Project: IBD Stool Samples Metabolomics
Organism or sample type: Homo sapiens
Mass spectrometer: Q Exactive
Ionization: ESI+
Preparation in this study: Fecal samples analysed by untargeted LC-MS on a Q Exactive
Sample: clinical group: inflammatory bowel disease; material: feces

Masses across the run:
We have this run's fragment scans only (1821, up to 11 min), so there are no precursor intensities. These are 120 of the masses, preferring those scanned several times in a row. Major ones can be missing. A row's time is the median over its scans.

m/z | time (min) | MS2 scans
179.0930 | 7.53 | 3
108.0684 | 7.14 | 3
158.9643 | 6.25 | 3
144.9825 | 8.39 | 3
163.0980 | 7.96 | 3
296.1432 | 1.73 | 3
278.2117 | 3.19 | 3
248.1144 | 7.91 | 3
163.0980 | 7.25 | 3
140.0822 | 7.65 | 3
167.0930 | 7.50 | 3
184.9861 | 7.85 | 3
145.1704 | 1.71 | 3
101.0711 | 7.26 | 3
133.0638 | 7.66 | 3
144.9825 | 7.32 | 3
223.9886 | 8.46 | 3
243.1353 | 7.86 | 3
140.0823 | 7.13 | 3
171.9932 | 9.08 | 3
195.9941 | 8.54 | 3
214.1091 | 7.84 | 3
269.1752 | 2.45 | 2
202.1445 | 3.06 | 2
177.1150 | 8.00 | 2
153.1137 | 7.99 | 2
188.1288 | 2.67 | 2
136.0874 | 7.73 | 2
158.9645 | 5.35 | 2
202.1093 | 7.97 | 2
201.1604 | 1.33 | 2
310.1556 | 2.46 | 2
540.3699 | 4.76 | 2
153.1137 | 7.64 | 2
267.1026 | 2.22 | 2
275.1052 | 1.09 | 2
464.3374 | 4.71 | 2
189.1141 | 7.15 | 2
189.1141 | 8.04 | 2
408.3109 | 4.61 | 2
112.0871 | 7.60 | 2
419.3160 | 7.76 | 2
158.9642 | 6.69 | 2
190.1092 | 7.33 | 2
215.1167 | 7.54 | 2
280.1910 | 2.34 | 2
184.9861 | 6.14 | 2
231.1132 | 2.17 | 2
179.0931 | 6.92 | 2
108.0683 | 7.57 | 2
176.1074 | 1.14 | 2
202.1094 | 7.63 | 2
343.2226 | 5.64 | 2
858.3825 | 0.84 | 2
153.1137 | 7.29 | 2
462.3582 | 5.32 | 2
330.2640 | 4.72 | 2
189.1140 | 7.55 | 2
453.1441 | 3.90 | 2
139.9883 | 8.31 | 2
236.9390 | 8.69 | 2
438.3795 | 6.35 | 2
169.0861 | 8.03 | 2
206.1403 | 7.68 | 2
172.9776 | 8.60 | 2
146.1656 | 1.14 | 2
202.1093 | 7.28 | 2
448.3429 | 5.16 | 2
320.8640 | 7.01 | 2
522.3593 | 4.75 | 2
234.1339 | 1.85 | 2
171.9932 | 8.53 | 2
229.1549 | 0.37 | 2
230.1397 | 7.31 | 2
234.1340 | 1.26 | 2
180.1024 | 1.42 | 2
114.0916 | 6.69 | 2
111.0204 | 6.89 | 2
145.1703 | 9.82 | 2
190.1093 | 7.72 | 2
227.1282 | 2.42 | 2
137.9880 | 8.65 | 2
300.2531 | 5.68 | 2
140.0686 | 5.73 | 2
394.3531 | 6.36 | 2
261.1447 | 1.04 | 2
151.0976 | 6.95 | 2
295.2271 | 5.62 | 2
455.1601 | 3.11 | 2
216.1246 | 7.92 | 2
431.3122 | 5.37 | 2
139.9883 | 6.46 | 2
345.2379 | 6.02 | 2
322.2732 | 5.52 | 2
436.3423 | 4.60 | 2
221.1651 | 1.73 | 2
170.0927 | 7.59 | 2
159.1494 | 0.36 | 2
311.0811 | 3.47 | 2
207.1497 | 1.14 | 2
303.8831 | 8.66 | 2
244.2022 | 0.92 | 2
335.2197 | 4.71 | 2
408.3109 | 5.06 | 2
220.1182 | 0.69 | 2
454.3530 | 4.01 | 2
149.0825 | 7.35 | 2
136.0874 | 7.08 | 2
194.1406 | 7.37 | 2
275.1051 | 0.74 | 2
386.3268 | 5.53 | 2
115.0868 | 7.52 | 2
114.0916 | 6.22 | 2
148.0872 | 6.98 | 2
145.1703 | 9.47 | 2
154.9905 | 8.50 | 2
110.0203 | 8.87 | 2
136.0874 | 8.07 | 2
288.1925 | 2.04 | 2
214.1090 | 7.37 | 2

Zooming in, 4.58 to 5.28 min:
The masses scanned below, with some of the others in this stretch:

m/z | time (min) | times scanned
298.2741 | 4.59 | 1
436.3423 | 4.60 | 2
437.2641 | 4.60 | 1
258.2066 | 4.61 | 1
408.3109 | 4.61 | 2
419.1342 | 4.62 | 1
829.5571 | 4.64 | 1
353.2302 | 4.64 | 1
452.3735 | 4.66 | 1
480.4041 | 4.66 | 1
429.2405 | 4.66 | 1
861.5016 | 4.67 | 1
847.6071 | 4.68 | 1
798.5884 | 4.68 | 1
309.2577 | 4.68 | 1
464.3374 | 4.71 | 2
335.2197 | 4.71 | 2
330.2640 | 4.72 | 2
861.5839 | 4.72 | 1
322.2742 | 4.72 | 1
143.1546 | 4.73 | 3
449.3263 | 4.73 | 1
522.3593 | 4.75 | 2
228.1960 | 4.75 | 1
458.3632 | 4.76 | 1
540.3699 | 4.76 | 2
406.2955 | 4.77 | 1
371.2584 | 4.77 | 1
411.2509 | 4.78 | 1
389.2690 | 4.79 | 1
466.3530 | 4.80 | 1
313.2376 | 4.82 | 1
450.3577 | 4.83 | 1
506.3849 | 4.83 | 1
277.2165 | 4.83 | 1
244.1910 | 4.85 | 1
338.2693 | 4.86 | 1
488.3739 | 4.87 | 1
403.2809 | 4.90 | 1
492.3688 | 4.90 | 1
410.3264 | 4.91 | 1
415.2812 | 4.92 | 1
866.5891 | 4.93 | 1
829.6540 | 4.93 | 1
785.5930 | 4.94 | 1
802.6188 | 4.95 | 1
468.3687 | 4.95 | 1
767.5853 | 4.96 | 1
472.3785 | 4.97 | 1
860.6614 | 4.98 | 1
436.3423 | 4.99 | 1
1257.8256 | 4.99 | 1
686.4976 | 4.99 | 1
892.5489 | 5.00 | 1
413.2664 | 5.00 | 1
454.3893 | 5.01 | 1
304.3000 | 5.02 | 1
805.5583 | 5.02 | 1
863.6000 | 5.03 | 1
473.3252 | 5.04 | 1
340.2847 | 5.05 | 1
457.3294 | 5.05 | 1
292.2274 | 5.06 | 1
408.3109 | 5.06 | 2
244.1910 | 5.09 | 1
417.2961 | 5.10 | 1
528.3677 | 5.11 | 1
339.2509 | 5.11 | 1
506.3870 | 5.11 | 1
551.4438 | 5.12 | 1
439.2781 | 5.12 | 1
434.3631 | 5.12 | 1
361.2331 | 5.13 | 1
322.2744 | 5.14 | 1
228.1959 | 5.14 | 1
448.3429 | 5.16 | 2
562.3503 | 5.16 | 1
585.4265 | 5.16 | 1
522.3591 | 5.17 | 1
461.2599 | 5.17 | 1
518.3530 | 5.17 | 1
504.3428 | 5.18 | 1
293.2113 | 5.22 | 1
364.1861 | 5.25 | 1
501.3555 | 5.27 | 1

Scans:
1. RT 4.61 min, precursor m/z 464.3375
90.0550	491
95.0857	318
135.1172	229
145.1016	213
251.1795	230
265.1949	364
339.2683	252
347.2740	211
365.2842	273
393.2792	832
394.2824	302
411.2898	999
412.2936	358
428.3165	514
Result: Ion formula C27H46NO5+; adduct and structure open. Class: Steroids and steroid derivatives.
Assigned peaks:
  m/z 95.0857 C7H11+
  m/z 135.1172 C10H15+
  m/z 145.1016 C11H13+
  m/z 251.1795 C19H23+
  m/z 339.2683 C24H35O+
  m/z 347.2740 C26H35+
  m/z 365.2842 C26H37O+
  m/z 393.2792 C27H37O2+
  m/z 411.2898 C27H39O3+ (loss of 2 H2O + NH3)
  m/z 428.3165 C27H42NO3+ (loss of 2 H2O)

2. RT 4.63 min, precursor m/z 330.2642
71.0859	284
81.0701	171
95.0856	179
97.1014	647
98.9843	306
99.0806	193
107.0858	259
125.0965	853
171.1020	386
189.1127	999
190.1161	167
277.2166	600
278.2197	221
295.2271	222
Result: Likely formula C18H32O4 ([M+NH4]+, ion C18H36NO4+).
Assigned peaks:
  m/z 71.0859 C5H11+
  m/z 81.0701 C6H9+
  m/z 95.0856 C7H11+
  m/z 97.1014 C7H13+
  m/z 99.0806 C6H11O+
  m/z 107.0858 C8H11+
  m/z 125.0965 C8H13O+
  m/z 171.1020 C9H15O3+
  m/z 189.1127 C9H17O4+
  m/z 277.2166 C18H29O2+ (loss of 2 H2O + NH3)
  m/z 295.2271 C18H31O3+ (loss of H2O + NH3)

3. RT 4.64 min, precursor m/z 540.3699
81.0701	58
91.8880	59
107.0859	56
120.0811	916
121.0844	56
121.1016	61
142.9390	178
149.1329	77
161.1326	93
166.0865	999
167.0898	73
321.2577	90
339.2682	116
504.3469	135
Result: Formula C33H49NO5, ion [M+H]+. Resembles Phenylalanine conjugated chenodeoxycholic acid (c1ccccc1CC(NC(=O)CCC(C)C1CCC2C3C(O)CC4CC(O)CCC4(C)C3CCC12C)C(=O)O) but not peak for peak; possibly an isomer. Could also be Phe-HDCA (CC(CCC(=O)NC(Cc1ccccc1)C(=O)O)C1CCC2C3CC(O)C4CC(O)CCC4(C)C3CCC12C). Class: Lipids and lipid-like molecules > Steroids and steroid derivatives.
Assigned peaks:
  m/z 81.0701 C6H9+
  m/z 107.0859 C8H11+
  m/z 120.0811 C8H10N+
  m/z 149.1329 C11H17+
  m/z 161.1326 C12H17+
  m/z 166.0865 C9H12NO2+
  m/z 321.2577 C24H33+
  m/z 339.2682 C24H35O+
  m/z 504.3469 C33H46NO3+ (loss of 2 H2O)

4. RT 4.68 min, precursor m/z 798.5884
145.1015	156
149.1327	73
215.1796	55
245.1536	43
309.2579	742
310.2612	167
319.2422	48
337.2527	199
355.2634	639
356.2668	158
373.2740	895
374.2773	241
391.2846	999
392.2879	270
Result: Ion formula C48H80NO8+; adduct and structure open. This ion alone may not settle the call.
Assigned peaks:
  m/z 145.1015 C11H13+
  m/z 149.1327 C11H17+
  m/z 215.1796 C16H23+
  m/z 245.1536 C16H21O2+
  m/z 309.2579 C23H33+
  m/z 319.2422 C24H31+
  m/z 337.2527 C24H33O+
  m/z 355.2634 C24H35O2+
  m/z 373.2740 C24H37O3+
  m/z 391.2846 C24H39O4+

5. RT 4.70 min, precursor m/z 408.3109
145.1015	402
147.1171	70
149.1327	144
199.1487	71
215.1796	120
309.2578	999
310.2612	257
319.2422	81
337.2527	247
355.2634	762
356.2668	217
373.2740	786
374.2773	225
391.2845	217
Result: [M+NH4]+ of C24H38O4. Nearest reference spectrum 12-Ketolithocholic acid, CC(CCC(=O)O)C1CCC2C3CCC4CC(O)CCC4(C)C3CC(=O)C12C; the fit is partial, so an isomer is as likely. Class: Lipids and lipid-like molecules / Steroids and steroid derivatives.
Assigned peaks:
  m/z 145.1015 C11H13+
  m/z 147.1171 C11H15+
  m/z 149.1327 C11H17+
  m/z 199.1487 C15H19+
  m/z 215.1796 C16H23+
  m/z 309.2578 C23H33+
  m/z 337.2527 C24H33O+
  m/z 355.2634 C24H35O2+ (loss of 2 H2O + NH3)
  m/z 373.2740 C24H37O3+ (loss of H2O + NH3)
  m/z 391.2845 C24H39O4+ (loss of NH3)

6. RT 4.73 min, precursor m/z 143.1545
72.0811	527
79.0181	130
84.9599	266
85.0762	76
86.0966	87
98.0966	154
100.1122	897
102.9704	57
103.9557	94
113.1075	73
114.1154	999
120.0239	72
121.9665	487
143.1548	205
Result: Ion formula C8H19N2+; adduct and structure open.
Assigned peaks:
  m/z 72.0811 C4H10N+ (loss of C4H9N)
  m/z 85.0762 C4H9N2+ (loss of C4H10)
  m/z 86.0966 C5H12N+ (loss of C3H7N)
  m/z 98.0966 C6H12N+ (loss of C2H7N)
  m/z 100.1122 C6H14N+ (loss of C2H5N)
  m/z 113.1075 C6H13N2+ (loss of C2H6)
  m/z 143.1548 precursor

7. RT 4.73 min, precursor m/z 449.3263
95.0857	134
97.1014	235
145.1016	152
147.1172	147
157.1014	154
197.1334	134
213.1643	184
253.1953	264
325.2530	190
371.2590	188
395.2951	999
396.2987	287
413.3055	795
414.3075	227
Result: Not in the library, but it fragments like trihydroxycholestanoic acid (CC(CCCC(C)C1CCC2C3C(O)CC4CC(O)CCC4(C)C3CC(O)C12C)C(=O)O) offset by -2.0157 = -H2. (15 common, 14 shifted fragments) Formula C27H44O5, [M+H]+. Treat the relationship as a lead only.
Assigned peaks:
  m/z 95.0857 C7H11+
  m/z 97.1014 C7H13+
  m/z 145.1016 C11H13+
  m/z 147.1172 C11H15+
  m/z 157.1014 C12H13+
  m/z 197.1334 C15H17+
  m/z 213.1643 C16H21+
  m/z 395.2951 C27H39O2+ (loss of 3 H2O)
  m/z 413.3055 C27H41O3+ (loss of 2 H2O)

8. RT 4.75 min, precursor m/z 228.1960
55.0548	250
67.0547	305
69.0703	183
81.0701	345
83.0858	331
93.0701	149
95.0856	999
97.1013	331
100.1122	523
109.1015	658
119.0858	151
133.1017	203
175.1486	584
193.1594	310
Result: Ion formula C13H26NO2+; adduct and structure open.
Assigned peaks:
  m/z 55.0548 C4H7+
  m/z 67.0547 C5H7+
  m/z 69.0703 C5H9+
  m/z 81.0701 C6H9+
  m/z 83.0858 C6H11+
  m/z 93.0701 C7H9+
  m/z 95.0856 C7H11+
  m/z 97.1013 C7H13+
  m/z 100.1122 C6H14N+
  m/z 109.1015 C8H13+
  m/z 119.0858 C9H11+
  m/z 133.1017 C10H13+
  m/z 175.1486 C13H19+ (loss of 2 H2O + NH3)
  m/z 193.1594 C13H21O+ (loss of H2O + NH3)

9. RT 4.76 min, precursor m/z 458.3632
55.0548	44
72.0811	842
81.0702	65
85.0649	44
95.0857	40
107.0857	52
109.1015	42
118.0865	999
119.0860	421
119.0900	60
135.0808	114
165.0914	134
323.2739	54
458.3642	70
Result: Likely valinolithocholic acid, CC(C)C(NC(=O)CCC(C)C1CCC2C3CCC4CC(O)CCC4(C)C3CCC12C)C(=O)O or a close isomer (C29H49NO4, [M+H-H2O]+). Class: Steroids and steroid derivatives.
Chance of each structure for C29H49NO4 [M+H-H2O]+:
  valinolithocholic acid, CC(C)C(NC(=O)CCC(C)C1CCC2C3CCC4CC(O)CCC4(C)C3CCC12C)C(=O)O 0.28
  other 0.72
Assigned peaks:
  m/z 55.0548 C4H7+
  m/z 72.0811 C4H10N+
  m/z 81.0702 C6H9+
  m/z 85.0649 C5H9O+
  m/z 95.0857 C7H11+
  m/z 107.0857 C8H11+
  m/z 109.1015 C8H13+
  m/z 118.0865 C5H12NO2+
  m/z 119.0860 C9H11+
  m/z 135.0808 C9H11O+
  m/z 165.0914 C10H13O2+
  m/z 323.2739 C24H35+
  m/z 458.3642 precursor

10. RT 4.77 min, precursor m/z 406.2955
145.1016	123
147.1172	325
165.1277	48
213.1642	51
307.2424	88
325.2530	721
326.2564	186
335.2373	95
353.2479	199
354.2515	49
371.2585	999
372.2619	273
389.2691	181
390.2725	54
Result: Ion formula C24H40NO4+; adduct and structure open.
Assigned peaks:
  m/z 145.1016 C11H13+
  m/z 147.1172 C11H15+
  m/z 165.1277 C11H17O+
  m/z 213.1642 C16H21+
  m/z 307.2424 C23H31+
  m/z 325.2530 C23H33O+
  m/z 335.2373 C24H31O+
  m/z 353.2479 C24H33O2+ (loss of 2 H2O + NH3)
  m/z 371.2585 C24H35O3+ (loss of H2O + NH3)
  m/z 389.2691 C24H37O4+ (loss of NH3)

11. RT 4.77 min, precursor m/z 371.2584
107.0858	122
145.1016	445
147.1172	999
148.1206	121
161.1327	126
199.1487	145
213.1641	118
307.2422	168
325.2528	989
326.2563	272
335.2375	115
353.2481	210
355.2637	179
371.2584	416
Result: Ion formula C24H35O3+; adduct and structure open. Class: Steroids and steroid derivatives.
Assigned peaks:
  m/z 107.0858 C8H11+
  m/z 145.1016 C11H13+
  m/z 147.1172 C11H15+
  m/z 161.1327 C12H17+
  m/z 199.1487 C15H19+
  m/z 213.1641 C16H21+
  m/z 307.2422 C23H31+ (loss of CH2O2 + H2O)
  m/z 325.2528 C23H33O+ (loss of CH2O2)
  m/z 335.2375 C24H31O+ (loss of 2 H2O)
  m/z 353.2481 C24H33O2+ (loss of H2O)
  m/z 371.2584 precursor

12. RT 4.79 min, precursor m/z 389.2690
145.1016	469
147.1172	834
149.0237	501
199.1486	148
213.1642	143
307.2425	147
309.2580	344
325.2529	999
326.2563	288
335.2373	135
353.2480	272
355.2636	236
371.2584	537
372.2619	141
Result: Ion formula C24H37O4+; adduct and structure open. Class: Steroids and steroid derivatives.
Assigned peaks:
  m/z 145.1016 C11H13+
  m/z 147.1172 C11H15+
  m/z 149.0237 C8H5O3+
  m/z 199.1486 C15H19+
  m/z 213.1642 C16H21+
  m/z 307.2425 C23H31+
  m/z 309.2580 C23H33+ (loss of CH4O4)
  m/z 325.2529 C23H33O+ (loss of CH2O2 + H2O)
  m/z 335.2373 C24H31O+ (loss of 3 H2O)
  m/z 353.2480 C24H33O2+ (loss of 2 H2O)
  m/z 371.2584 C24H35O3+ (loss of H2O)

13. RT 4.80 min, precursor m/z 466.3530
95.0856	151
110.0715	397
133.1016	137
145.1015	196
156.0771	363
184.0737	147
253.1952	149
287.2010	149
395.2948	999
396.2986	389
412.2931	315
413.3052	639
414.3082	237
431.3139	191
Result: Elutes with scan 7, and together they fit one molecule, C27H44O5, as [M+H]+ there and [M+NH4]+ here. So this ion is probably C27H48NO5+.
Assigned peaks:
  m/z 95.0856 C7H11+
  m/z 133.1016 C10H13+
  m/z 145.1015 C11H13+
  m/z 253.1952 C19H25+
  m/z 395.2948 C27H39O2+
  m/z 413.3052 C27H41O3+ (loss of 2 H2O + NH3)

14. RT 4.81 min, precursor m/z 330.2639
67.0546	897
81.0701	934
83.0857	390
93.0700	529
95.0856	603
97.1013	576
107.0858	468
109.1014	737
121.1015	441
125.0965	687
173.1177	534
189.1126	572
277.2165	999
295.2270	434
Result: Ion formula C18H36NO4+; adduct and structure open.
Assigned peaks:
  m/z 67.0546 C5H7+
  m/z 81.0701 C6H9+
  m/z 83.0857 C6H11+
  m/z 93.0700 C7H9+
  m/z 95.0856 C7H11+
  m/z 97.1013 C7H13+
  m/z 107.0858 C8H11+
  m/z 109.1014 C8H13+
  m/z 121.1015 C9H13+
  m/z 125.0965 C8H13O+
  m/z 173.1177 C9H17O3+
  m/z 189.1126 C9H17O4+
  m/z 277.2165 C18H29O2+ (loss of 2 H2O + NH3)
  m/z 295.2270 C18H31O3+ (loss of H2O + NH3)

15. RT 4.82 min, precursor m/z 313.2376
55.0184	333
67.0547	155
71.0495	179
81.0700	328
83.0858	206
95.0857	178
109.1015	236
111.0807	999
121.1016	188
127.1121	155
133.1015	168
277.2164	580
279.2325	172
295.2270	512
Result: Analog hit: FA 18:2;O3 | [M+H-H2O]+ | delta +2.0157 | +H2. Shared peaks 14, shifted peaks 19. That gives C18H33O4+. Treat the relationship as a lead only.
Assigned peaks:
  m/z 67.0547 C5H7+
  m/z 81.0700 C6H9+
  m/z 83.0858 C6H11+
  m/z 95.0857 C7H11+
  m/z 109.1015 C8H13+
  m/z 111.0807 C7H11O+
  m/z 121.1016 C9H13+
  m/z 127.1121 C8H15O+
  m/z 133.1015 C10H13+
  m/z 277.2164 C18H29O2+ (loss of 2 H2O)
  m/z 295.2270 C18H31O3+ (loss of H2O)

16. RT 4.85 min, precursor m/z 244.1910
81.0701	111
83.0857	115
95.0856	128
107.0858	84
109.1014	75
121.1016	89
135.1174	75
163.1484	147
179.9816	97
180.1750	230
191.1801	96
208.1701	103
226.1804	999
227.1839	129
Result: Likely formula C13H25NO3 ([M+H]+, ion C13H26NO3+). Class: Fatty Acyls.
Chance of each structure for C13H25NO3 [M+H]+:
  13-amino-13-oxotridecanoic acid, NC(=O)CCCCCCCCCCCC(=O)O (in silico) 0.21
  other 0.79
Assigned peaks:
  m/z 81.0701 C6H9+
  m/z 83.0857 C6H11+
  m/z 95.0856 C7H11+
  m/z 107.0858 C8H11+
  m/z 109.1014 C8H13+
  m/z 121.1016 C9H13+
  m/z 135.1174 C10H15+
  m/z 163.1484 C12H19+
  m/z 180.1750 C12H22N+ (loss of CH2O2 + H2O)
  m/z 208.1701 C13H22NO+ (loss of 2 H2O)
  m/z 226.1804 C13H24NO2+ (loss of H2O)

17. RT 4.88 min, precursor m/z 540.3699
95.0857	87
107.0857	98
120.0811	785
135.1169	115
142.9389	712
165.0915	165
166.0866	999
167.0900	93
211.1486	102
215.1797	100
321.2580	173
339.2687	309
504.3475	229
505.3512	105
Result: Likely formula C33H49NO5 ([M+H]+, ion C33H50NO5+).
Assigned peaks:
  m/z 95.0857 C7H11+
  m/z 107.0857 C8H11+
  m/z 120.0811 C8H10N+
  m/z 135.1169 C10H15+
  m/z 165.0915 C10H13O2+
  m/z 166.0866 C9H12NO2+
  m/z 211.1486 C16H19+
  m/z 215.1797 C16H23+
  m/z 321.2580 C24H33+
  m/z 339.2687 C24H35O+
  m/z 504.3475 C33H46NO3+ (loss of 2 H2O)

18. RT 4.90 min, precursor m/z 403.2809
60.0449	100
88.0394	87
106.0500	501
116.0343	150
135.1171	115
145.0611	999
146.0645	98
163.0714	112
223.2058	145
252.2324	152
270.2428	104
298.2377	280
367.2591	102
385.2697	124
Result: Likely formula C20H38N2O6 ([M+H]+, ion C20H39N2O6+). Class: Carboxylic acids and derivatives.
Chance of each structure for C20H38N2O6 [M+H]+:
  CC(C)CCCCCCCCCC(O)CC(=O)NCC(=O)NC(CO)C(=O)O (in silico) 0.12
  CCCCCCCCCCCCC(O)CC(=O)NCC(=O)NC(CO)C(=O)O (in silico) 0.06
  other 0.82
Assigned peaks:
  m/z 60.0449 C2H6NO+
  m/z 88.0394 C3H6NO2+
  m/z 106.0500 C3H8NO3+
  m/z 116.0343 C4H6NO3+
  m/z 135.1171 C10H15+
  m/z 145.0611 C5H9N2O3+
  m/z 163.0714 C5H11N2O4+
  m/z 223.2058 C15H27O+
  m/z 252.2324 C16H30NO+
  m/z 270.2428 C16H32NO2+
  m/z 298.2377 C17H32NO3+
  m/z 367.2591 C20H35N2O4+ (loss of 2 H2O)
  m/z 385.2697 C20H37N2O5+ (loss of H2O)

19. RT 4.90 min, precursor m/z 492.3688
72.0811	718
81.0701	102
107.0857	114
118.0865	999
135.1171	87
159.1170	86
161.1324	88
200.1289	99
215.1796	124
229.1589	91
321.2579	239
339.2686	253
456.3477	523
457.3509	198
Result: [M+H]+ of C29H49NO5: Val-UDCA, CC(C)C(NC(=O)CCC(C)C1CCC2C3C(O)CC4CC(O)CCC4(C)C3CCC12C)C(=O)O, or an isomer much like it. Class: Steroids and steroid derivatives.
Assigned peaks:
  m/z 72.0811 C4H10N+
  m/z 81.0701 C6H9+
  m/z 107.0857 C8H11+
  m/z 118.0865 C5H12NO2+
  m/z 135.1171 C10H15+
  m/z 159.1170 C12H15+
  m/z 161.1324 C12H17+
  m/z 200.1289 C10H18NO3+
  m/z 215.1796 C16H23+
  m/z 229.1589 C16H21O+
  m/z 456.3477 C29H46NO3+ (loss of 2 H2O)

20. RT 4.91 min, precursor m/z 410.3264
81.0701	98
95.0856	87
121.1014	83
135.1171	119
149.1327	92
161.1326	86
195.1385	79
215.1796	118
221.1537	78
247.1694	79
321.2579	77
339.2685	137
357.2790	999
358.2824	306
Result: Neutral formula C24H40O4 ([M+NH4]+); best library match Deoxycholic acid, SMILES C(CC(C)C1CCC2C3CCC4CC(O)CCC4(C)C3CC(O)C12C)C(=O)O. Ambiguous: ChenoDeoxyCholic acid (CC(CCC(=O)O)C1CCC2C3C(O)CC4CC(O)CCC4(C)C3CCC12C) fits too. Compound class: Steroids and steroid derivatives.
Assigned peaks:
  m/z 81.0701 C6H9+
  m/z 95.0856 C7H11+
  m/z 121.1014 C9H13+
  m/z 135.1171 C10H15+
  m/z 149.1327 C11H17+
  m/z 161.1326 C12H17+
  m/z 195.1385 C12H19O2+
  m/z 215.1796 C16H23+
  m/z 221.1537 C14H21O2+
  m/z 321.2579 C24H33+
  m/z 339.2685 C24H35O+
  m/z 357.2790 C24H37O2+ (loss of 2 H2O + NH3)

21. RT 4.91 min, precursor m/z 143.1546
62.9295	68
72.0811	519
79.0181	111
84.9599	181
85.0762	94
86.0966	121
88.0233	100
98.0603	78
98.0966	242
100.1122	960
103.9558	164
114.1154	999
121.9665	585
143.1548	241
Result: Ion formula C8H19N2+; adduct and structure open.
Assigned peaks:
  m/z 72.0811 C4H10N+ (loss of C4H9N)
  m/z 85.0762 C4H9N2+ (loss of C4H10)
  m/z 86.0966 C5H12N+ (loss of C3H7N)
  m/z 98.0966 C6H12N+ (loss of C2H7N)
  m/z 100.1122 C6H14N+ (loss of C2H5N)
  m/z 143.1548 precursor

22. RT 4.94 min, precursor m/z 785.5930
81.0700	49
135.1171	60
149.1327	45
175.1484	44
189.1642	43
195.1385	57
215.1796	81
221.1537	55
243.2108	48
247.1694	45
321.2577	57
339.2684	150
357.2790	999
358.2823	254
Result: Elutes with scan 20, and together they fit one molecule, C24H40O4, as [M+NH4]+ there and [2M+H]+ here. The ion is then C48H81O8+.
Assigned peaks:
  m/z 81.0700 C6H9+
  m/z 135.1171 C10H15+
  m/z 149.1327 C11H17+
  m/z 175.1484 C13H19+
  m/z 189.1642 C14H21+
  m/z 195.1385 C12H19O2+
  m/z 215.1796 C16H23+
  m/z 221.1537 C14H21O2+
  m/z 243.2108 C18H27+
  m/z 247.1694 C16H23O2+
  m/z 321.2577 C24H33+
  m/z 339.2684 C24H35O+
  m/z 357.2790 C24H37O2+

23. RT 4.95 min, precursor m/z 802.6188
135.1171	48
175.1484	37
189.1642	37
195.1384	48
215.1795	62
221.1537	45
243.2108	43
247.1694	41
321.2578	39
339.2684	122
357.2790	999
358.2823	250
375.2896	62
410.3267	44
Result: Appears at about the same time as scan 20, and the two masses fit one molecule, C24H40O4, as [M+NH4]+ there and [2M+NH4]+ here. So this ion is probably C48H84NO8+.
Assigned peaks:
  m/z 135.1171 C10H15+
  m/z 195.1384 C12H19O2+
  m/z 215.1795 C16H23+
  m/z 221.1537 C14H21O2+
  m/z 243.2108 C18H27+
  m/z 247.1694 C16H23O2+
  m/z 339.2684 C24H35O+
  m/z 357.2790 C24H37O2+
  m/z 375.2896 C24H39O3+
  m/z 410.3267 C24H44NO4+

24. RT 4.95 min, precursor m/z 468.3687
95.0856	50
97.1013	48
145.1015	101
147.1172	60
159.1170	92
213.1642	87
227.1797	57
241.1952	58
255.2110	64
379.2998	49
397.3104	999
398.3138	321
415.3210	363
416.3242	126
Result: [M+NH4]+, C27H46O5, CC(CCCC(C)C1CCC2C3C(O)CC4CC(O)CCC4(C)C3CC(O)C12C)C(=O)O, trihydroxycholestanoic acid [level 2]. (Steroids and steroid derivatives).
Assigned peaks:
  m/z 95.0856 C7H11+
  m/z 97.1013 C7H13+
  m/z 145.1015 C11H13+
  m/z 147.1172 C11H15+
  m/z 159.1170 C12H15+
  m/z 213.1642 C16H21+
  m/z 227.1797 C17H23+
  m/z 241.1952 C18H25+
  m/z 255.2110 C19H27+
  m/z 379.2998 C27H39O+
  m/z 397.3104 C27H41O2+
  m/z 415.3210 C27H43O3+ (loss of 2 H2O + NH3)

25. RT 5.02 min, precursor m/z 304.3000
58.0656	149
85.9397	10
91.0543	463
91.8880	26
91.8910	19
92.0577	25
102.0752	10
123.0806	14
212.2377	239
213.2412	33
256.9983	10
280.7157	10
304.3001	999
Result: [M]+ of C21H38N: Benzododecinium, CCCCCCCCCCCC[N+](C)(C)Cc1ccccc1, or an isomer much like it.
Assigned peaks:
  m/z 58.0656 C3H8N+
  m/z 91.0543 C7H7+
  m/z 212.2377 C14H30N+ (loss of C7H8)
  m/z 304.3001 precursor

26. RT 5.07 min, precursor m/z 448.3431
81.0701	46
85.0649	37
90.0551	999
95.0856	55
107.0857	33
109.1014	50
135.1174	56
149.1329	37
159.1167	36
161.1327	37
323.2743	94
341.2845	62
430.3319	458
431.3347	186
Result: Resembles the [M+H]+ spectrum of Lithocholyl-proline (CC(CCC(=O)N1CCCC1C(=O)O)C1CCC2C3CCC4CC(O)CCC4(C)C3CCC12C, m/z 474.3578); the precursor differs by -C2H2. 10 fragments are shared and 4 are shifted. Likely C27H45NO4, observed as [M+H]+. The scaffold is a hypothesis.
Assigned peaks:
  m/z 81.0701 C6H9+
  m/z 90.0551 C3H8NO2+
  m/z 95.0856 C7H11+
  m/z 107.0857 C8H11+
  m/z 109.1014 C8H13+
  m/z 135.1174 C10H15+
  m/z 149.1329 C11H17+
  m/z 159.1167 C12H15+
  m/z 161.1327 C12H17+
  m/z 323.2743 C24H35+
  m/z 341.2845 C24H37O+
  m/z 430.3319 C27H44NO3+ (loss of H2O)

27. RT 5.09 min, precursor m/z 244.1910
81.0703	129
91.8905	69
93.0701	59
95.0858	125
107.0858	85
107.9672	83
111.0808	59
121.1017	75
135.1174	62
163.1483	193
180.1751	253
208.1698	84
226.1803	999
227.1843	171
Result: Likely formula C13H25NO3 ([M+H]+, ion C13H26NO3+). Class: Fatty Acyls.
Chance of each structure for C13H25NO3 [M+H]+:
  13-amino-13-oxotridecanoic acid, NC(=O)CCCCCCCCCCCC(=O)O (in silico) 0.21
  other 0.79
Assigned peaks:
  m/z 81.0703 C6H9+
  m/z 93.0701 C7H9+
  m/z 95.0858 C7H11+
  m/z 107.0858 C8H11+
  m/z 111.0808 C7H11O+
  m/z 121.1017 C9H13+
  m/z 135.1174 C10H15+
  m/z 163.1483 C12H19+
  m/z 180.1751 C12H22N+ (loss of CH2O2 + H2O)
  m/z 208.1698 C13H22NO+ (loss of 2 H2O)
  m/z 226.1803 C13H24NO2+ (loss of H2O)

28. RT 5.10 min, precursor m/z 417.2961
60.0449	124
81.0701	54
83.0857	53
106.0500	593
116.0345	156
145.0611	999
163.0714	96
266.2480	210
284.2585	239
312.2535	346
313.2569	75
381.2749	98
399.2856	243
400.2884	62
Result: Likely formula C21H40N2O6 ([M+H]+, ion C21H41N2O6+).
Chance of each structure for C21H40N2O6 [M+H]+:
  CCCCCCCCCCCCCC(O)CC(=O)NCC(=O)NC(CO)C(=O)O (in silico) 0.15
  CC(C)CCCCCCCCCCC(O)CC(=O)NCC(=O)NC(CO)C(=O)O (in silico) 0.06
  other 0.79
Assigned peaks:
  m/z 60.0449 C2H6NO+
  m/z 81.0701 C6H9+
  m/z 83.0857 C6H11+
  m/z 106.0500 C3H8NO3+
  m/z 116.0345 C4H6NO3+
  m/z 145.0611 C5H9N2O3+
  m/z 163.0714 C5H11N2O4+
  m/z 266.2480 C17H32NO+
  m/z 284.2585 C17H34NO2+
  m/z 312.2535 C18H34NO3+
  m/z 381.2749 C21H37N2O4+ (loss of 2 H2O)
  m/z 399.2856 C21H39N2O5+ (loss of H2O)

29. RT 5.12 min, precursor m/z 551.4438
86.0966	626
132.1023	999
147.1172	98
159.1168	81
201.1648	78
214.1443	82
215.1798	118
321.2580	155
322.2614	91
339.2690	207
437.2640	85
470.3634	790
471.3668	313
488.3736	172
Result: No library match. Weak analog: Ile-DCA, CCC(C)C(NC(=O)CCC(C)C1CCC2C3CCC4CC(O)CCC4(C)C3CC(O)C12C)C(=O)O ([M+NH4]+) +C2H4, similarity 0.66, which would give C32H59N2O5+. No formula scored well. Low-mass fragments fit 159.1168 C12H15+, 147.1172 C11H15+, 132.1023 C6H14NO2+, 86.0966 C5H12N+. Often a marker: 86.0966 (leucine or isoleucine immonium); isomers are possible.

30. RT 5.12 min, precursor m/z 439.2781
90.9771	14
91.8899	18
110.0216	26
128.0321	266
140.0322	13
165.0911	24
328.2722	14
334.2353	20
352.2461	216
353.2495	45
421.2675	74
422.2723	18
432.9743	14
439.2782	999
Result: Elutes with scan 28, and the two masses fit one molecule, C21H40N2O6, as [M+H]+ there and [M+Na]+ here. That would make the ion C21H40N2NaO6+.
Chance of each structure for C21H40N2O6 [M+Na]+:
  CCCCCCCCCCCCCC(O)CC(=O)NCC(=O)NC(CO)C(=O)O (in silico) 0.07
  CC(C)CCCCCCCCCCC(O)CC(=O)NCC(=O)NC(CO)C(=O)O (in silico) 0.05
  other 0.88
Assigned peaks:
  m/z 110.0216 C3H5NNaO2+
  m/z 128.0321 C3H7NNaO3+
  m/z 140.0322 C4H7NNaO3+
  m/z 165.0911 C10H13O2+
  m/z 334.2353 C18H33NNaO3+
  m/z 352.2461 C18H35NNaO4+ (loss of C3H5NO2)
  m/z 421.2675 C21H38N2NaO5+ (loss of H2O)
  m/z 439.2782 precursor

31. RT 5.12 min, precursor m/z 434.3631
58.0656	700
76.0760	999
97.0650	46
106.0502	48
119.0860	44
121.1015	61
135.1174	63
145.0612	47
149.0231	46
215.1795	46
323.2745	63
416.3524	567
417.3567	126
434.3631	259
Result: Likely formula C27H47NO3 ([M+H]+, ion C27H48NO3+). Class: Steroids and steroid derivatives.
Chance of each structure for C27H47NO3 [M+H]+:
  CC(CCC(=O)NCCCO)C1CCC2C3CCC4CC(O)CCC4(C)C3CCC12C 0.43
  other 0.57
Assigned peaks:
  m/z 58.0656 C3H8N+
  m/z 76.0760 C3H10NO+
  m/z 97.0650 C6H9O+
  m/z 106.0502 C3H8NO3+
  m/z 119.0860 C9H11+
  m/z 121.1015 C9H13+
  m/z 135.1174 C10H15+
  m/z 149.0231 C8H5O3+
  m/z 215.1795 C16H23+
  m/z 323.2745 C24H35+
  m/z 416.3524 C27H46NO2+ (loss of H2O)
  m/z 434.3631 precursor

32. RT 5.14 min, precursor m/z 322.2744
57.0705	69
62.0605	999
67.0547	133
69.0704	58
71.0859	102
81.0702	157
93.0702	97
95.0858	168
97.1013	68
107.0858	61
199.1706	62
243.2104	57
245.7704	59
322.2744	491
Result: [M+H]+ of NAE 18:3, C20H35NO2 (rule-based lipid annotation).
Assigned peaks:
  m/z 57.0705 C4H9+
  m/z 62.0605 C2H8NO+
  m/z 67.0547 C5H7+
  m/z 69.0704 C5H9+
  m/z 71.0859 C5H11+
  m/z 81.0702 C6H9+
  m/z 93.0702 C7H9+
  m/z 95.0858 C7H11+
  m/z 97.1013 C7H13+
  m/z 107.0858 C8H11+
  m/z 199.1706 C12H23O2+
  m/z 243.2104 C18H27+
  m/z 322.2744 precursor

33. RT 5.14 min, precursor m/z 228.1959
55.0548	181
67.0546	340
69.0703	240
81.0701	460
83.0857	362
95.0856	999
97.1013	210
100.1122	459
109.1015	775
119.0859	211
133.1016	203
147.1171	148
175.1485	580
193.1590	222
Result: Ion formula C13H26NO2+; adduct and structure open. Class: Fatty Acyls.
Assigned peaks:
  m/z 55.0548 C4H7+
  m/z 67.0546 C5H7+
  m/z 69.0703 C5H9+
  m/z 81.0701 C6H9+
  m/z 83.0857 C6H11+
  m/z 95.0856 C7H11+
  m/z 97.1013 C7H13+
  m/z 100.1122 C6H14N+
  m/z 109.1015 C8H13+
  m/z 119.0859 C9H11+
  m/z 133.1016 C10H13+
  m/z 147.1171 C11H15+
  m/z 175.1485 C13H19+ (loss of 2 H2O + NH3)
  m/z 193.1590 C13H21O+ (loss of H2O + NH3)

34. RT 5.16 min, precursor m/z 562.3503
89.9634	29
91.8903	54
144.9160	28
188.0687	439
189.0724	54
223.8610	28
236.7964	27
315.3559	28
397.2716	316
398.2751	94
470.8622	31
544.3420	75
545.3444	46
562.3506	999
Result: Tentatively Phe-DCA, CC(CCC(=O)NC(Cc1ccccc1)C(=O)O)C1CCC2C3CCC4CC(O)CCC4(C)C3CC(O)C12C (C33H49NO5, [M+Na]+). Class: Steroids and steroid derivatives. This ion alone may not settle the call.
Assigned peaks:
  m/z 188.0687 C9H11NNaO2+
  m/z 397.2716 C24H38NaO3+
  m/z 544.3420 C33H47NNaO4+ (loss of H2O)
  m/z 562.3506 precursor

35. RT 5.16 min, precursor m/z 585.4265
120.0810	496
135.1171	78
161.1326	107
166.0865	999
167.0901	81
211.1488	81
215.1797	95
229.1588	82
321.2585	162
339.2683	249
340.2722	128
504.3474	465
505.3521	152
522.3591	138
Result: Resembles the [M+NH4]+ spectrum of Phe-DCA (CC(CCC(=O)NC(Cc1ccccc1)C(=O)O)C1CCC2C3CCC4CC(O)CCC4(C)C3CC(O)C12C, m/z 557.3949); the precursor differs by +C2H4. (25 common, 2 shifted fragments) Likely C35H53NO5, observed as [M+NH4]+. The scaffold is a hypothesis.
Assigned peaks:
  m/z 120.0810 C8H10N+
  m/z 135.1171 C10H15+
  m/z 161.1326 C12H17+
  m/z 166.0865 C9H12NO2+
  m/z 211.1488 C16H19+
  m/z 215.1797 C16H23+
  m/z 229.1588 C16H21O+
  m/z 321.2585 C24H33+
  m/z 339.2683 C24H35O+
  m/z 504.3474 C33H46NO3+
  m/z 522.3591 C33H48NO4+

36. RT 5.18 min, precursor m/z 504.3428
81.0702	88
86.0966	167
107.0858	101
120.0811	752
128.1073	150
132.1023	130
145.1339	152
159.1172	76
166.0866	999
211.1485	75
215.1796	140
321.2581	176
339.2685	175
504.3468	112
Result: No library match. Ranked ion formulas (unconfirmed): C28H46N3O5+ 0.11. Low-mass fragments fit 159.1172 C12H15+, 145.1339 C7H17N2O+, 132.1023 C6H14NO2+, 128.1073 C7H14NO+, 120.0811 C8H10N+, 107.0858 C8H11+, 86.0966 C5H12N+, 81.0702 C6H9+. Often a marker: 120.0811 (phenylalanine immonium), 86.0966 (leucine or isoleucine immonium); isomers are possible.

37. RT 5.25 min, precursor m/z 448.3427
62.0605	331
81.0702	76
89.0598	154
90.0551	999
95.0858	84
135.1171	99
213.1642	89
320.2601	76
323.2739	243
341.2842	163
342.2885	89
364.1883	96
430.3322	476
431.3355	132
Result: Ion formula C27H46NO4+; adduct and structure open. Class: Steroids and steroid derivatives.
Assigned peaks:
  m/z 62.0605 C2H8NO+
  m/z 81.0702 C6H9+
  m/z 90.0551 C3H8NO2+
  m/z 95.0858 C7H11+
  m/z 135.1171 C10H15+
  m/z 213.1642 C16H21+
  m/z 320.2601 C20H34NO2+
  m/z 323.2739 C24H35+
  m/z 341.2842 C24H37O+
  m/z 430.3322 C27H44NO3+ (loss of H2O)

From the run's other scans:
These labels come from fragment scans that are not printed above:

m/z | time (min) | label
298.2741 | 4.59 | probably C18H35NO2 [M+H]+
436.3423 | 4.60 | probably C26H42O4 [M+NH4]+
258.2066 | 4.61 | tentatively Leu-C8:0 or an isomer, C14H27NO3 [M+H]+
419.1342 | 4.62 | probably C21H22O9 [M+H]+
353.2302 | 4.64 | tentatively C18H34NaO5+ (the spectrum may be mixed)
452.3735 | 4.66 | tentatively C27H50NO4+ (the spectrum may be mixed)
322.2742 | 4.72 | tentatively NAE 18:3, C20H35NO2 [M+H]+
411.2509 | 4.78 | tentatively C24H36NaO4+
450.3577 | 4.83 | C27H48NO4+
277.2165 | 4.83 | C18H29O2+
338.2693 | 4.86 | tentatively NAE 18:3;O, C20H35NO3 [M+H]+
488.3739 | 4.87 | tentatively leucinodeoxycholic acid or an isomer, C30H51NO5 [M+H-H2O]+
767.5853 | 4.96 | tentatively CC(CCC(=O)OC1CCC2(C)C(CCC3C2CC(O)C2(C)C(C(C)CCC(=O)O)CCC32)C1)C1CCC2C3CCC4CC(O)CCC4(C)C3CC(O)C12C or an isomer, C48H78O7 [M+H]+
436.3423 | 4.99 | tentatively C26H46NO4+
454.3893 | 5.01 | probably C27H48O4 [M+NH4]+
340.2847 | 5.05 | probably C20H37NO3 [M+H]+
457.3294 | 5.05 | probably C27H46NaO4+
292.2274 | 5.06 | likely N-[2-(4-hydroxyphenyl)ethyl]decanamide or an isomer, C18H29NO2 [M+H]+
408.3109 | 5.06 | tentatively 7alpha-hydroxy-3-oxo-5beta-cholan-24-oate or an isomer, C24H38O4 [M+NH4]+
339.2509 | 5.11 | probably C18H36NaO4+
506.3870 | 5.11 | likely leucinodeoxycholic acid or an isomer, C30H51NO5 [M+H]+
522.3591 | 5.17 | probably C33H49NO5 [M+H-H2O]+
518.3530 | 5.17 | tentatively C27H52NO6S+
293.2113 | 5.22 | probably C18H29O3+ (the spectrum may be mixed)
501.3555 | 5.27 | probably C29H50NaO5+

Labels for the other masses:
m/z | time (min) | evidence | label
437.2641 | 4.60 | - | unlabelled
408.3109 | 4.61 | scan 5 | tentatively 12-Ketolithocholic acid or an isomer, C24H38O4 [M+NH4]+
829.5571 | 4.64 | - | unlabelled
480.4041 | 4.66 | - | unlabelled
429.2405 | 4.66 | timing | probably [M+K]+ of the molecule that gives 408.3109 (tentatively 12-Ketolithocholic acid or an isomer)
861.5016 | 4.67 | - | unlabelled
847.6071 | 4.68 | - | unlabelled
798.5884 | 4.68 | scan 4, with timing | probably [2M+NH4]+ of the molecule that gives 408.3109 (tentatively 12-Ketolithocholic acid or an isomer)
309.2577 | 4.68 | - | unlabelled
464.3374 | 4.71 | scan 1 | C27H46NO5+
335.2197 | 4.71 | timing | probably [M+Na]+ of the molecule that gives 330.2640 (C18H32O4)
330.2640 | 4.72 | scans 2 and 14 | probably C18H32O4 [M+NH4]+
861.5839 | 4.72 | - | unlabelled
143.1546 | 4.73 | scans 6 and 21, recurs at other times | C8H19N2+ (perhaps background, or a peak's tail)
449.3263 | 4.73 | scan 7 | probably C27H44O5 [M+H]+
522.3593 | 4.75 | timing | probably [M+H-H2O]+ of the molecule that gives 540.3699 (C33H49NO5)
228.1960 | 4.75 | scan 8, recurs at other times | C13H26NO2+ (perhaps background, or a peak's tail)
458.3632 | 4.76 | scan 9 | likely valinolithocholic acid or an isomer, C29H49NO4 [M+H-H2O]+
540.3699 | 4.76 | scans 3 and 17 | tentatively Phenylalanine conjugated chenodeoxycholic acid or an isomer, C33H49NO5 [M+H]+
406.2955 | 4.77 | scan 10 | C24H40NO4+
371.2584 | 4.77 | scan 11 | C24H35O3+
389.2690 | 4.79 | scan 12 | C24H37O4+
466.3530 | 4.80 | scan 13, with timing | probably [M+NH4]+ of the molecule that gives 449.3263 (C27H44O5)
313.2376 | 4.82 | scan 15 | C18H33O4+
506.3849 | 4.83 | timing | probably [M+H]+ of the molecule that gives 488.3739 (tentatively leucinodeoxycholic acid or an isomer)
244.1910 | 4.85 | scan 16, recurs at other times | probably C13H25NO3 [M+H]+ (perhaps background, or a peak's tail)
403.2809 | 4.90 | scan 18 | probably C20H38N2O6 [M+H]+
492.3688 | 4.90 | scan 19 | Val-UDCA or an isomer, C29H49NO5 [M+H]+
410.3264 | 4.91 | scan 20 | putatively Deoxycholic acid or an isomer, C24H40O4 [M+NH4]+
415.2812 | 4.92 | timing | probably [M+Na]+ of the molecule that gives 410.3264 (putatively Deoxycholic acid or an isomer)
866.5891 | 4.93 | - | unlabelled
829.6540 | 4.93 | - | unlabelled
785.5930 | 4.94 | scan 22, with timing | probably [2M+H]+ of the molecule that gives 410.3264 (putatively Deoxycholic acid or an isomer)
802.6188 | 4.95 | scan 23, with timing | probably [2M+NH4]+ of the molecule that gives 410.3264 (putatively Deoxycholic acid or an isomer)
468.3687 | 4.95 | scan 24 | putatively trihydroxycholestanoic acid, C27H46O5 [M+NH4]+
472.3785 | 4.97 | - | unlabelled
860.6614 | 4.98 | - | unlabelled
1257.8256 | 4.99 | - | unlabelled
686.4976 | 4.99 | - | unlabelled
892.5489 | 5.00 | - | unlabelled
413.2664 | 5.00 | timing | probably [M+Na]+ of the molecule that gives 408.3109 (tentatively 7alpha-hydroxy-3-oxo-5beta-cholan-24-oate or an isomer)
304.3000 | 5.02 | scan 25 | Benzododecinium or an isomer, C21H38N [M]+, usually a lab contaminant
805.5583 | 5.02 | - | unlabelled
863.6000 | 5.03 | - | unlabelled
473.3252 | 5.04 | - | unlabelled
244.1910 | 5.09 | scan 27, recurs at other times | probably C13H25NO3 [M+H]+ (perhaps background, or a peak's tail)
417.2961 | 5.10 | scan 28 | probably C21H40N2O6 [M+H]+
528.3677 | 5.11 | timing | probably [M+Na]+ of the molecule that gives 506.3870 (likely leucinodeoxycholic acid or an isomer)
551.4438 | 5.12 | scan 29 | unlabelled
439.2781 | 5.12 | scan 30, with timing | probably [M+Na]+ of the molecule that gives 417.2961 (C21H40N2O6)
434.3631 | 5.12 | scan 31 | probably C27H47NO3 [M+H]+
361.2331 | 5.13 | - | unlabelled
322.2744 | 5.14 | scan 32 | NAE 18:3, C20H35NO2 [M+H]+
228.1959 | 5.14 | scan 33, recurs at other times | C13H26NO2+ (perhaps background, or a peak's tail)
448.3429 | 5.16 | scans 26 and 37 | probably C27H45NO4 [M+H]+
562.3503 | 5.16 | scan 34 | tentatively Phe-DCA, C33H49NO5 [M+Na]+
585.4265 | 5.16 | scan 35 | probably C35H53NO5 [M+NH4]+
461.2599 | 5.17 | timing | probably [M+2Na-H]+ of the molecule that gives 417.2961 (C21H40N2O6)
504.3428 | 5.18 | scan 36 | unlabelled
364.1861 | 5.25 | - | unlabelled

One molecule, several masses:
- At 4.61 min, 3 masses probably come from one molecule, tentatively 12-Ketolithocholic acid or an isomer (C24H38O4): 408.3109 [M+NH4]+, 429.2405 [M+K]+ and 798.5884 [2M+NH4]+.
- At 4.72 min, 2 masses probably come from one molecule, C18H32O4: 330.2640 [M+NH4]+ and 335.2197 [M+Na]+.
- At 4.73 min, 2 masses probably come from one molecule, C27H44O5: 449.3263 [M+H]+ and 466.3530 [M+NH4]+.
- At 4.76 min, 2 masses probably come from one molecule, tentatively Phenylalanine conjugated chenodeoxycholic acid or an isomer (C33H49NO5): 540.3699 [M+H]+ and 522.3593 [M+H-H2O]+.
- At 4.87 min, 2 masses probably come from one molecule, tentatively leucinodeoxycholic acid or an isomer (C30H51NO5): 488.3739 [M+H-H2O]+ and 506.3849 [M+H]+.
- At 4.91 min, 4 masses probably come from one molecule, putatively Deoxycholic acid or an isomer (C24H40O4): 410.3264 [M+NH4]+, 415.2812 [M+Na]+, 785.5930 [2M+H]+ and 802.6188 [2M+NH4]+.
- At 5.06 min, 2 masses probably come from one molecule, tentatively 7alpha-hydroxy-3-oxo-5beta-cholan-24-oate or an isomer (C24H38O4): 408.3109 [M+NH4]+ and 413.2664 [M+Na]+.
- At 5.10 min, 3 masses probably come from one molecule, C21H40N2O6: 417.2961 [M+H]+, 439.2781 [M+Na]+ and 461.2599 [M+2Na-H]+.
- At 5.11 min, 2 masses probably come from one molecule, likely leucinodeoxycholic acid or an isomer (C30H51NO5): 506.3870 [M+H]+ and 528.3677 [M+Na]+.